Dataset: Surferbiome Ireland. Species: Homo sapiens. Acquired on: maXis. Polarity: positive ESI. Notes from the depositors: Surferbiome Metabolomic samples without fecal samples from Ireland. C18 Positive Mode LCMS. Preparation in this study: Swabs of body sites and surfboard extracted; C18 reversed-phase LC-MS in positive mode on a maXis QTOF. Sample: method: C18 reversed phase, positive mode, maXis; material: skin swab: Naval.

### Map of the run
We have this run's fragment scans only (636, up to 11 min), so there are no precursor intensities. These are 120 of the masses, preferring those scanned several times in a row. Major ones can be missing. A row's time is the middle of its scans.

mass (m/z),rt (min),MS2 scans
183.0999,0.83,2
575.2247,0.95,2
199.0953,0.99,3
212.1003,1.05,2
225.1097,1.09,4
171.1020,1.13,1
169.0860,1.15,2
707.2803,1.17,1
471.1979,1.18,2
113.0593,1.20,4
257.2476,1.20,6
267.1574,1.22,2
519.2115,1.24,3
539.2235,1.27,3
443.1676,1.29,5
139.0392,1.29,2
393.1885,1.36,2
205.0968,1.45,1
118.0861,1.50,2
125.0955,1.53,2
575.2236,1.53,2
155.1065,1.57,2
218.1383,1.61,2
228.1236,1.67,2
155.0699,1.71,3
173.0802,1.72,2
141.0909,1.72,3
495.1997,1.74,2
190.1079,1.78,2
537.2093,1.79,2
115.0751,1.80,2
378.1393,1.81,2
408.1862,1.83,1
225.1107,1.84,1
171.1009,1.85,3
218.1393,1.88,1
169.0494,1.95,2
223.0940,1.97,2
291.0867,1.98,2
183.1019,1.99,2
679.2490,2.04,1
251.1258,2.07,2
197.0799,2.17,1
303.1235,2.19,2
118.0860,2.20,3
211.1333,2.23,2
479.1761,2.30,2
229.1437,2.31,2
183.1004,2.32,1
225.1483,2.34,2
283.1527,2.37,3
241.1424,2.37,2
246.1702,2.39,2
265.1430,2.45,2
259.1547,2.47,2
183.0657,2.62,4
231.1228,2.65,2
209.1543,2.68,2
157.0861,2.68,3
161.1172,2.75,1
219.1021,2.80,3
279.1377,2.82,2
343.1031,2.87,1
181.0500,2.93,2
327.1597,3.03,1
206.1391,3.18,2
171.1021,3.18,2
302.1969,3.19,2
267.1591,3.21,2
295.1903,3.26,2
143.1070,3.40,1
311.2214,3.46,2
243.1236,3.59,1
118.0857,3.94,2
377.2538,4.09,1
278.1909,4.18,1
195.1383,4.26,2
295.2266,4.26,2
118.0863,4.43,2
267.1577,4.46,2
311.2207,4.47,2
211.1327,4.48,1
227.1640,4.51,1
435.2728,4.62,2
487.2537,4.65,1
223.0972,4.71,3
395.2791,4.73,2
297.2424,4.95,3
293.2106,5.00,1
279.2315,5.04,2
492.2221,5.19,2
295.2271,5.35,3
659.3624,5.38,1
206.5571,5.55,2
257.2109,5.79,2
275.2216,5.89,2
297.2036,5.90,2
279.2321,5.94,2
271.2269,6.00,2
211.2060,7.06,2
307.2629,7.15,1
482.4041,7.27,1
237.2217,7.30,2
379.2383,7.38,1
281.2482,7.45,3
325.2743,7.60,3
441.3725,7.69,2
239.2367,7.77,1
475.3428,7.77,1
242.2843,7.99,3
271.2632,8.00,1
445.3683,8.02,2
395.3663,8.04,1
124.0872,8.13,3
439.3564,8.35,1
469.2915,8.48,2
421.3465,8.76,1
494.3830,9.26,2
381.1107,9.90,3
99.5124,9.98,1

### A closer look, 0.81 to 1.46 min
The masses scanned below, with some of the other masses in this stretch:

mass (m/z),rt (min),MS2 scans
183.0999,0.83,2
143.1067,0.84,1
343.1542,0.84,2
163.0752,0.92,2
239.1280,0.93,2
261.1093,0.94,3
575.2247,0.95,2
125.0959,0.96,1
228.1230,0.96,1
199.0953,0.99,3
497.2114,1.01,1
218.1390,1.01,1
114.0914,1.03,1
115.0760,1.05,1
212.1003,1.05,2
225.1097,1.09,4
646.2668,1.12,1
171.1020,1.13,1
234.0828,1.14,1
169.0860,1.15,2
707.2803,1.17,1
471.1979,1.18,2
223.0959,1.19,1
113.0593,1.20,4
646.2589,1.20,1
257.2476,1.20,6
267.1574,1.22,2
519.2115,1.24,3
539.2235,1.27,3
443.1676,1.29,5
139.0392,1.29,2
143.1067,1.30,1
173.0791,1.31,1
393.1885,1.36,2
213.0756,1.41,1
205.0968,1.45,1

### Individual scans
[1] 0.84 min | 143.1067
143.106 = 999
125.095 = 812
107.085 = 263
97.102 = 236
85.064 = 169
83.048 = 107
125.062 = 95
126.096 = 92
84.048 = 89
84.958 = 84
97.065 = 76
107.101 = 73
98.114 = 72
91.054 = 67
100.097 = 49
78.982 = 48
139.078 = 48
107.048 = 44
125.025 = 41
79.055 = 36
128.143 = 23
Likely formula C8H14O2 ([M+H]+, ion C8H15O2+). A better scan would help confirm this.
Peak formulas, by exact mass: 79.055 C6H7+; 91.054 C7H7+; 97.065 C6H9O+; 97.102 C7H13+; 107.085 C8H11+; 125.095 C8H13O+; 143.106 precursor
Chance of each structure for C8H14O2 [M+H]+: CCCC1CCCC(=O)O1 (0.26); gamma-Octanolactone, CCCCC1CCC(=O)O1 (0.07); 6,7-dimethyloxepan-2-one, CC1CCCC(=O)OC1C (0.05); not listed (0.62)

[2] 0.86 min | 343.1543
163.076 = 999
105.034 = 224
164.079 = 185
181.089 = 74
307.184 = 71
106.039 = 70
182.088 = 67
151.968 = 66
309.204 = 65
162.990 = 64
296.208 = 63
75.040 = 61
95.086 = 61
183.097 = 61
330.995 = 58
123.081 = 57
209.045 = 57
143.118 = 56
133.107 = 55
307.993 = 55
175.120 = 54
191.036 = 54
Likely Di(propylene glycol) dibenzoate, CC(COCC(C)OC(=O)c1ccccc1)OC(=O)c1ccccc1 or a close isomer (C20H22O5, [M+H]+).
Peak formulas, by exact mass: 95.086 C7H11+; 105.034 C7H5O+; 123.081 C8H11O+; 163.076 C10H11O2+; 209.045 C10H9O5+
Chance of each structure for C20H22O5 [M+H]+: Di(propylene glycol) dibenzoate, CC(COCC(C)OC(=O)c1ccccc1)OC(=O)c1ccccc1 (0.43); 2-(2-benzoyloxypropoxy)propyl benzoate, CC(COC(=O)c1ccccc1)OCC(C)OC(=O)c1ccccc1 (0.06); 3-(3-benzoyloxypropoxy)propyl benzoate, O=C(OCCCOCCCOC(=O)c1ccccc1)c1ccccc1 (0.05); not listed (0.46)

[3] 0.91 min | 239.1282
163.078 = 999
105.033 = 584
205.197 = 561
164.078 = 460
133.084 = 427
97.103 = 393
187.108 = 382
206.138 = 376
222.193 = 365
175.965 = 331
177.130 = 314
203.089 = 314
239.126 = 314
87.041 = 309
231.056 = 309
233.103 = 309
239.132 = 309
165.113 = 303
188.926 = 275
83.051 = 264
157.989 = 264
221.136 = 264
The ion is C13H19O4+. A better scan would help confirm this. Much of the strong signal is not assigned to this ion.

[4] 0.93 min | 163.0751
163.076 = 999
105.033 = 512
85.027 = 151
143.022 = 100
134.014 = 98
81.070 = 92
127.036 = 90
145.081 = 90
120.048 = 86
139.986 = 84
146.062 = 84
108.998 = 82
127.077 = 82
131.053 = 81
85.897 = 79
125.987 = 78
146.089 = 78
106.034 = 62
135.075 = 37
Best ion formula, uncertain: C10H11O2+.

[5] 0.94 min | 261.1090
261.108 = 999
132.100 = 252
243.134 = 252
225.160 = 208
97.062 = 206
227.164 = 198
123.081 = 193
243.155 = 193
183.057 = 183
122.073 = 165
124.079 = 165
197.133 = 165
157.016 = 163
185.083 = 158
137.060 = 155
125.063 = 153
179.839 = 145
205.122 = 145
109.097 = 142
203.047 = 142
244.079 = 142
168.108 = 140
Best ion formula, uncertain: C13H18NaO4+. This ion alone may not settle the call. Much of the strong signal is not assigned to this ion.

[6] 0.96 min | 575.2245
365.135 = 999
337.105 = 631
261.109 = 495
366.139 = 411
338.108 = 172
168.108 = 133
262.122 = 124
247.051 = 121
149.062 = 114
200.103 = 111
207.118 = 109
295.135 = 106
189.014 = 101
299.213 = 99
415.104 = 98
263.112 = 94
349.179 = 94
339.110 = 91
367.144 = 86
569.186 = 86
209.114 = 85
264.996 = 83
Likely formula C31H36O9 ([M+Na]+, ion C31H36NaO9+). A better scan would help confirm this.
Peak formulas, by exact mass: 207.118 C16H15+; 209.114 C10H18NaO3+; 261.109 C13H18NaO4+; 295.135 C19H19O3+; 337.105 C18H18NaO5+; 365.135 C20H22NaO5+; 415.104 C21H19O9+

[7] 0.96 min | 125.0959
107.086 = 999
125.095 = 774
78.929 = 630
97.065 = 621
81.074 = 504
Likely formula C8H12O ([M+H]+, ion C8H13O+).
Peak formulas, by exact mass: 97.065 C6H9O+; 107.086 C8H11+; 125.095 precursor
Chance of each structure for C8H12O [M+H]+: 4,5-dimethylcyclohex-2-en-1-one, CC1C=CC(=O)CC1C (0.04); 2,4,5,6,7,7a-hexahydro-1-benzofuran, C1=C2CCCCC2OC1 (0.03); 1-ethenyl-2-methylcyclopent-2-en-1-ol, C=CC1(O)CCC=C1C (0.03); not listed (0.90)

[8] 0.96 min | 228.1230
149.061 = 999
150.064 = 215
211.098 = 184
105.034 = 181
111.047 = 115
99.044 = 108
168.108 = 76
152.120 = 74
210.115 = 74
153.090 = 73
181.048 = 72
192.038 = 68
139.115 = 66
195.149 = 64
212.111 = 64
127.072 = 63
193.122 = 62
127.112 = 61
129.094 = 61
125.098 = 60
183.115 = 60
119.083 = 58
The ion is C11H18NO4+.

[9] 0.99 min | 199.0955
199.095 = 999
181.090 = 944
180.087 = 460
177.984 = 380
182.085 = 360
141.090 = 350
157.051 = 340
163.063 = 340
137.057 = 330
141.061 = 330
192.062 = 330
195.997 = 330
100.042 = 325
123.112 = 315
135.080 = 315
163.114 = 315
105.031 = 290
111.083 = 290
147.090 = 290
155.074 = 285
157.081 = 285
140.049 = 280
Best ion formula, uncertain: C10H15O4+. A better scan would help confirm this. Much of the strong signal is not assigned to this ion.

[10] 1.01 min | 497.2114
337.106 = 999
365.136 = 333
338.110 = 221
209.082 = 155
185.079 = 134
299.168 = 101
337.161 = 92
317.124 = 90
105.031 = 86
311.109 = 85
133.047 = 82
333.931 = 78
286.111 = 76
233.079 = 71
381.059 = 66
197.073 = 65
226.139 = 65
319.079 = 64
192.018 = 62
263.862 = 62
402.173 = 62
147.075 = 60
Fragments with one fitting formula: 147.075 C5H11N2O3+. No confident formula. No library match.

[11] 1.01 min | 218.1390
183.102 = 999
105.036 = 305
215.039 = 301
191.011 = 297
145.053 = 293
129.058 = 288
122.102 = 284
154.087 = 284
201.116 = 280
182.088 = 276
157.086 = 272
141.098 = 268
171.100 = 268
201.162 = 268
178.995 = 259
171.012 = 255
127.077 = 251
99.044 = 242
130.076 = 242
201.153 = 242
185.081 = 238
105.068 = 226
The ion is C10H20NO4+. Much of the strong signal is not assigned to this ion.

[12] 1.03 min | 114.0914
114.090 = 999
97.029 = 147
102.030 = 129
The ion is C6H12NO+. A better scan would help confirm this.

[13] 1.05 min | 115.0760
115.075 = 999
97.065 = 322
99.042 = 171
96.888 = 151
Likely formula C6H10O2 ([M+H]+, ion C6H11O2+).
Peak formulas, by exact mass: 97.065 C6H9O+; 115.075 precursor
Chance of each structure for C6H10O2 [M+H]+: Gamma-Caprolactone, CCC1CCC(=O)O1 (0.26); not listed (0.74)

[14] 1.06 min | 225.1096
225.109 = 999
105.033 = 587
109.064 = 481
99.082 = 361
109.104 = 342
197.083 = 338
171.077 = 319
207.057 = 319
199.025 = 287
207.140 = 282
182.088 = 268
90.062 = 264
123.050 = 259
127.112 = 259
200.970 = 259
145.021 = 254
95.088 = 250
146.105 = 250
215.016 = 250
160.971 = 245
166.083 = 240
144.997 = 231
Best ion formula, uncertain: C10H18NaO4+. A better scan would help confirm this. Much of the strong signal is not assigned to this ion.

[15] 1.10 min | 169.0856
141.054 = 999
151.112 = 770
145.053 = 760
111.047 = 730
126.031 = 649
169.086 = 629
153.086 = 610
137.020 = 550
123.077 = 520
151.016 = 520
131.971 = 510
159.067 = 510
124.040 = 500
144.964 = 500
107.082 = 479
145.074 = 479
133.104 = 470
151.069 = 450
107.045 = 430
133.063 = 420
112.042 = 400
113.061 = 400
Best ion formula, uncertain: C9H13O3+. A better scan would help confirm this. Much of the strong signal is not assigned to this ion.

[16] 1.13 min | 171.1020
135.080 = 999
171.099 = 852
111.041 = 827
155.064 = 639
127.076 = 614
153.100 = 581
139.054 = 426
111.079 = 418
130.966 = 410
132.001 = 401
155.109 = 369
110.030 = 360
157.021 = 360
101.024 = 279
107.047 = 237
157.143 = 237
Mass differences fit 2 H2O to 135.080. Fragments with one fitting formula: 127.076 C7H11O2+, 101.024 C4H5O3+. No confident formula. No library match.

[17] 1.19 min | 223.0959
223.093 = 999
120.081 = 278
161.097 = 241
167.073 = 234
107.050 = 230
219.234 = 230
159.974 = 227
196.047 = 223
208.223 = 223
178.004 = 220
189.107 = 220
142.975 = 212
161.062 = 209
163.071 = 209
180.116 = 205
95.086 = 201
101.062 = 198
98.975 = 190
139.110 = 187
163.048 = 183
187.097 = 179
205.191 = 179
Mass differences fit H2S to 189.107. Fragments with one fitting formula: 120.081 C8H10N+, 107.050 C7H7O+, 95.086 C7H11+. No confident formula. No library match.

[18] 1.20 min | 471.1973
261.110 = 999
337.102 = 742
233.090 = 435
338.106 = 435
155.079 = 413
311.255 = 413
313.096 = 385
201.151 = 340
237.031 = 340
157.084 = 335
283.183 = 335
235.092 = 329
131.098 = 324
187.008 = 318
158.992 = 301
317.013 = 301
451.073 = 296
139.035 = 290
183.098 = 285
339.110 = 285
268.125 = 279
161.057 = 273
Best ion formula, uncertain: C24H32NaO8+. A better scan would help confirm this. Much of the strong signal is not assigned to this ion.

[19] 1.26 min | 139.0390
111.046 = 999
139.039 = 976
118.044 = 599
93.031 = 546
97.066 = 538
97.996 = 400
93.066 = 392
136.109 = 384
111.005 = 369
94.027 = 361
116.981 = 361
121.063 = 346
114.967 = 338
Likely formula C7H6O3 ([M+H]+, ion C7H7O3+). Much of the strong signal is not assigned to this ion.

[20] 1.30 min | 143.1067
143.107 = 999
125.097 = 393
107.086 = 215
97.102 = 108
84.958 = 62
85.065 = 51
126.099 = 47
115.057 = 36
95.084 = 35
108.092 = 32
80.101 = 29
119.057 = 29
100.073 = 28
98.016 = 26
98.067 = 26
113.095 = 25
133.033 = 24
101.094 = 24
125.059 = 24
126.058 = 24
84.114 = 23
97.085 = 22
Likely formula C8H14O2 ([M+H]+, ion C8H15O2+). A better scan would help confirm this.
Peak formulas, by exact mass: 85.065 C5H9O+; 97.102 C7H13+; 107.086 C8H11+; 125.097 C8H13O+; 143.107 precursor
Chance of each structure for C8H14O2 [M+H]+: gamma-Octanolactone, CCCCC1CCC(=O)O1 (0.09); 3,6-Octanedione, CCC(=O)CCC(=O)CC (0.04); 6-methylheptane-2,5-dione, CC(=O)CCC(=O)C(C)C (0.03); 3-methylheptane-2,6-dione, CC(=O)CCC(C)C(C)=O (0.03); 2,5-Octanedione, CCCC(=O)CCC(C)=O (0.03); not listed (0.78)

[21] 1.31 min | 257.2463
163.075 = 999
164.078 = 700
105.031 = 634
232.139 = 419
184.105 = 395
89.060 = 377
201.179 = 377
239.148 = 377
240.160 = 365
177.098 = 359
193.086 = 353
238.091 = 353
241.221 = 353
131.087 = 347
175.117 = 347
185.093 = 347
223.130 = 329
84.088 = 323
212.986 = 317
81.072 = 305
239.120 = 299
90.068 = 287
Best ion formula, uncertain: C16H33O2+. A better scan would help confirm this. Much of the strong signal is not assigned to this ion.

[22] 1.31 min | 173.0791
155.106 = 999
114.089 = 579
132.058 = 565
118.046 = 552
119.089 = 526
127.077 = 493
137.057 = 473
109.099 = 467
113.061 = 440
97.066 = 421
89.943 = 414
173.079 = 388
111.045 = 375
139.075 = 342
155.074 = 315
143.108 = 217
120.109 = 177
Mass differences fit 2 H2O to 137.057. No confident formula. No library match.

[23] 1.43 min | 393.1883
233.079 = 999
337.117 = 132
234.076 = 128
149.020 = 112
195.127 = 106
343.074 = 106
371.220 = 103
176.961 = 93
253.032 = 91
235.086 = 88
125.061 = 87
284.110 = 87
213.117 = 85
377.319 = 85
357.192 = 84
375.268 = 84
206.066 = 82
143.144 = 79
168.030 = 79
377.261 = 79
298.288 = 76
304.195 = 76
Fragments with one fitting formula: 143.144 C9H19O+, 125.061 C7H9O2+. No confident formula. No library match.

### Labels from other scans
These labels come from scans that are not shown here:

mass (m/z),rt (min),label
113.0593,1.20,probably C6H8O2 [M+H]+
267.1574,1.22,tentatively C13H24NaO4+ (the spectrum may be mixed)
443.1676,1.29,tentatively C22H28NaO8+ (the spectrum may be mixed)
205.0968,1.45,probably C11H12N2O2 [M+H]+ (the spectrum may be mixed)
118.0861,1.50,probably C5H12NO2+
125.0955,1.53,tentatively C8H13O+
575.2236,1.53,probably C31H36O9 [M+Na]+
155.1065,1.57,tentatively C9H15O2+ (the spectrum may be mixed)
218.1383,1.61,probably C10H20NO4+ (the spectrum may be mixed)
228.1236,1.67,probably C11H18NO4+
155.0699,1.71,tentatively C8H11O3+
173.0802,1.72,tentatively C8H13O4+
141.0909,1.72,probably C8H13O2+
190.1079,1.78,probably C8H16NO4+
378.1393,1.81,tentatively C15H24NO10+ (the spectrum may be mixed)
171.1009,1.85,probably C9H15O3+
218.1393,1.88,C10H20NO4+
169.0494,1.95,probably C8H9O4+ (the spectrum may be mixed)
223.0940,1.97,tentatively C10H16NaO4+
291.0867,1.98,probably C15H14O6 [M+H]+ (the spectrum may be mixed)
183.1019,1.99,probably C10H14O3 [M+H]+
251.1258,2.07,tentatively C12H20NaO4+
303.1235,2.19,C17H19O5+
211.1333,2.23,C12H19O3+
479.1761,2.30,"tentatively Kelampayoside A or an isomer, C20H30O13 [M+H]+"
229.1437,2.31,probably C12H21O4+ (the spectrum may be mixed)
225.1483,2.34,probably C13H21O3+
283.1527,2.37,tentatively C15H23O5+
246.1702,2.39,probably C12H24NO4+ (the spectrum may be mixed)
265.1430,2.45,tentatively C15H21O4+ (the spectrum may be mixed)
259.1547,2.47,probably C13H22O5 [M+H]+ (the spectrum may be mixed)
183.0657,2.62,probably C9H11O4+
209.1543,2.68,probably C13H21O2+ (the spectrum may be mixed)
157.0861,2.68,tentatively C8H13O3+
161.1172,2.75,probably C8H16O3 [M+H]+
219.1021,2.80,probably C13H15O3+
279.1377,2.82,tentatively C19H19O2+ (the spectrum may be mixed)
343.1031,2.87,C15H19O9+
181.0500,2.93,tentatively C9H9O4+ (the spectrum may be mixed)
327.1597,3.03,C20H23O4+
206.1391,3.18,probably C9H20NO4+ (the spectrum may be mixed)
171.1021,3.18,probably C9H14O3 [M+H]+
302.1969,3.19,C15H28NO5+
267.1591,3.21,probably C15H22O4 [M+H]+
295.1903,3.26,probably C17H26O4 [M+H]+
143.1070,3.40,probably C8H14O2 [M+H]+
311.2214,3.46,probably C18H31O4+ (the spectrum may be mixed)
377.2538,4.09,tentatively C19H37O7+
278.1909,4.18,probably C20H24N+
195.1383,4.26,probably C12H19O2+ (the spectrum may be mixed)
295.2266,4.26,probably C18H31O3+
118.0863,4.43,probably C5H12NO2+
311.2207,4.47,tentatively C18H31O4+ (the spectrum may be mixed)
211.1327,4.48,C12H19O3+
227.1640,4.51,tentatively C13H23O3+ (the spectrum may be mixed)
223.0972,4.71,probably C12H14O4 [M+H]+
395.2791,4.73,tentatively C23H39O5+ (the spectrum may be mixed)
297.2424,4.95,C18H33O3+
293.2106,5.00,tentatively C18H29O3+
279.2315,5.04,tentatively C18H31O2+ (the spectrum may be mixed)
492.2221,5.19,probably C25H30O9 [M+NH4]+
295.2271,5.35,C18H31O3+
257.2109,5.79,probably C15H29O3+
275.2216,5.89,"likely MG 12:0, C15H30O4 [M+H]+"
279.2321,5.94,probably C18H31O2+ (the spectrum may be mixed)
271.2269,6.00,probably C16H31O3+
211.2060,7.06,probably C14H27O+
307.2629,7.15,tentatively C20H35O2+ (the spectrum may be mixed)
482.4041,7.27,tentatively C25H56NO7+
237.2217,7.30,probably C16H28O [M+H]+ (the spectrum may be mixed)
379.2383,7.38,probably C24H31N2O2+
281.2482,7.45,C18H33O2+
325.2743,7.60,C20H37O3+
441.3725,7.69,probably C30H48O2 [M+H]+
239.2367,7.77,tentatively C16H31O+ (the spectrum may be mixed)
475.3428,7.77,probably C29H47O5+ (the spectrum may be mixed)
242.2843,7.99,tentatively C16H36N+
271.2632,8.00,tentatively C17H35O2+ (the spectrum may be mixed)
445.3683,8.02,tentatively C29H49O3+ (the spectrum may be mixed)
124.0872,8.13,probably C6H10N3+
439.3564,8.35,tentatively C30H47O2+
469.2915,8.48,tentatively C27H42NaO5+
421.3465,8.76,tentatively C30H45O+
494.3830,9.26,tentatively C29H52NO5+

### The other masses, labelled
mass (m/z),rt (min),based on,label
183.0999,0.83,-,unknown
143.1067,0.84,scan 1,probably C8H14O2 [M+H]+
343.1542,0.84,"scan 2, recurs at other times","likely Di(propylene glycol) dibenzoate or an isomer, C20H22O5 [M+H]+, usually a lab contaminant (perhaps background, or a peak's tail)"
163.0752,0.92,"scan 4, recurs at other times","tentatively C10H11O2+ (perhaps background, or a peak's tail)"
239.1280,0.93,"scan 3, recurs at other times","probably C13H19O4+ (the spectrum may be mixed) (perhaps background, or a peak's tail)"
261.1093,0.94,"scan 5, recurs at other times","tentatively C13H18NaO4+ (the spectrum may be mixed) (perhaps background, or a peak's tail)"
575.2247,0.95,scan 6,probably C31H36O9 [M+Na]+
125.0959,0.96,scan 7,probably C8H12O [M+H]+
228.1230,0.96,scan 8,probably C11H18NO4+
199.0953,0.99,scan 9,tentatively C10H15O4+ (the spectrum may be mixed)
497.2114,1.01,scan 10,unknown
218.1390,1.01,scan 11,probably C10H20NO4+ (the spectrum may be mixed)
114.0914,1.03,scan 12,probably C6H12NO+
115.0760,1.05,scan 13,probably C6H10O2 [M+H]+
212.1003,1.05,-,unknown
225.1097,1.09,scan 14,tentatively C10H18NaO4+ (the spectrum may be mixed)
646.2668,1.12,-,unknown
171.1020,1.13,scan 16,unknown
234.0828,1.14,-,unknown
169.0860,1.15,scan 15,tentatively C9H13O3+ (the spectrum may be mixed)
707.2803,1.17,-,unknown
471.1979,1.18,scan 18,tentatively C24H32NaO8+ (the spectrum may be mixed)
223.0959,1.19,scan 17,unknown
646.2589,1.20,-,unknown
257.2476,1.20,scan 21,tentatively C16H33O2+ (the spectrum may be mixed)
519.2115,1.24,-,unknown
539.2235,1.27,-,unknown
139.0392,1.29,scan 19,probably C7H6O3 [M+H]+ (the spectrum may be mixed)
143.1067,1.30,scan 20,probably C8H14O2 [M+H]+
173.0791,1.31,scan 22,unknown
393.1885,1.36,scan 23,unknown
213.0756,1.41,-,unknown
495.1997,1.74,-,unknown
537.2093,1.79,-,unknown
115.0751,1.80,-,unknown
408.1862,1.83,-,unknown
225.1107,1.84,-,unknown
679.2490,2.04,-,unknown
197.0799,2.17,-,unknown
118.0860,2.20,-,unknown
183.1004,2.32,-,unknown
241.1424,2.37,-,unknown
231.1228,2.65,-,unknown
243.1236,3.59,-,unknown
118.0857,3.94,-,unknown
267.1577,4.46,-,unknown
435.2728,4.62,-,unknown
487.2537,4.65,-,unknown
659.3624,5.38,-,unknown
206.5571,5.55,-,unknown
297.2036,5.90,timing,probably [M+Na]+ of the molecule that gives 275.2216 (likely MG 12:0)
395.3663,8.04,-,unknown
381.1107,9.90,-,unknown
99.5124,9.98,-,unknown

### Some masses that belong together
- At 5.89 min, 2 masses probably come from one molecule, likely MG 12:0 (C15H30O4): 275.2216 [M+H]+ and 297.2036 [M+Na]+.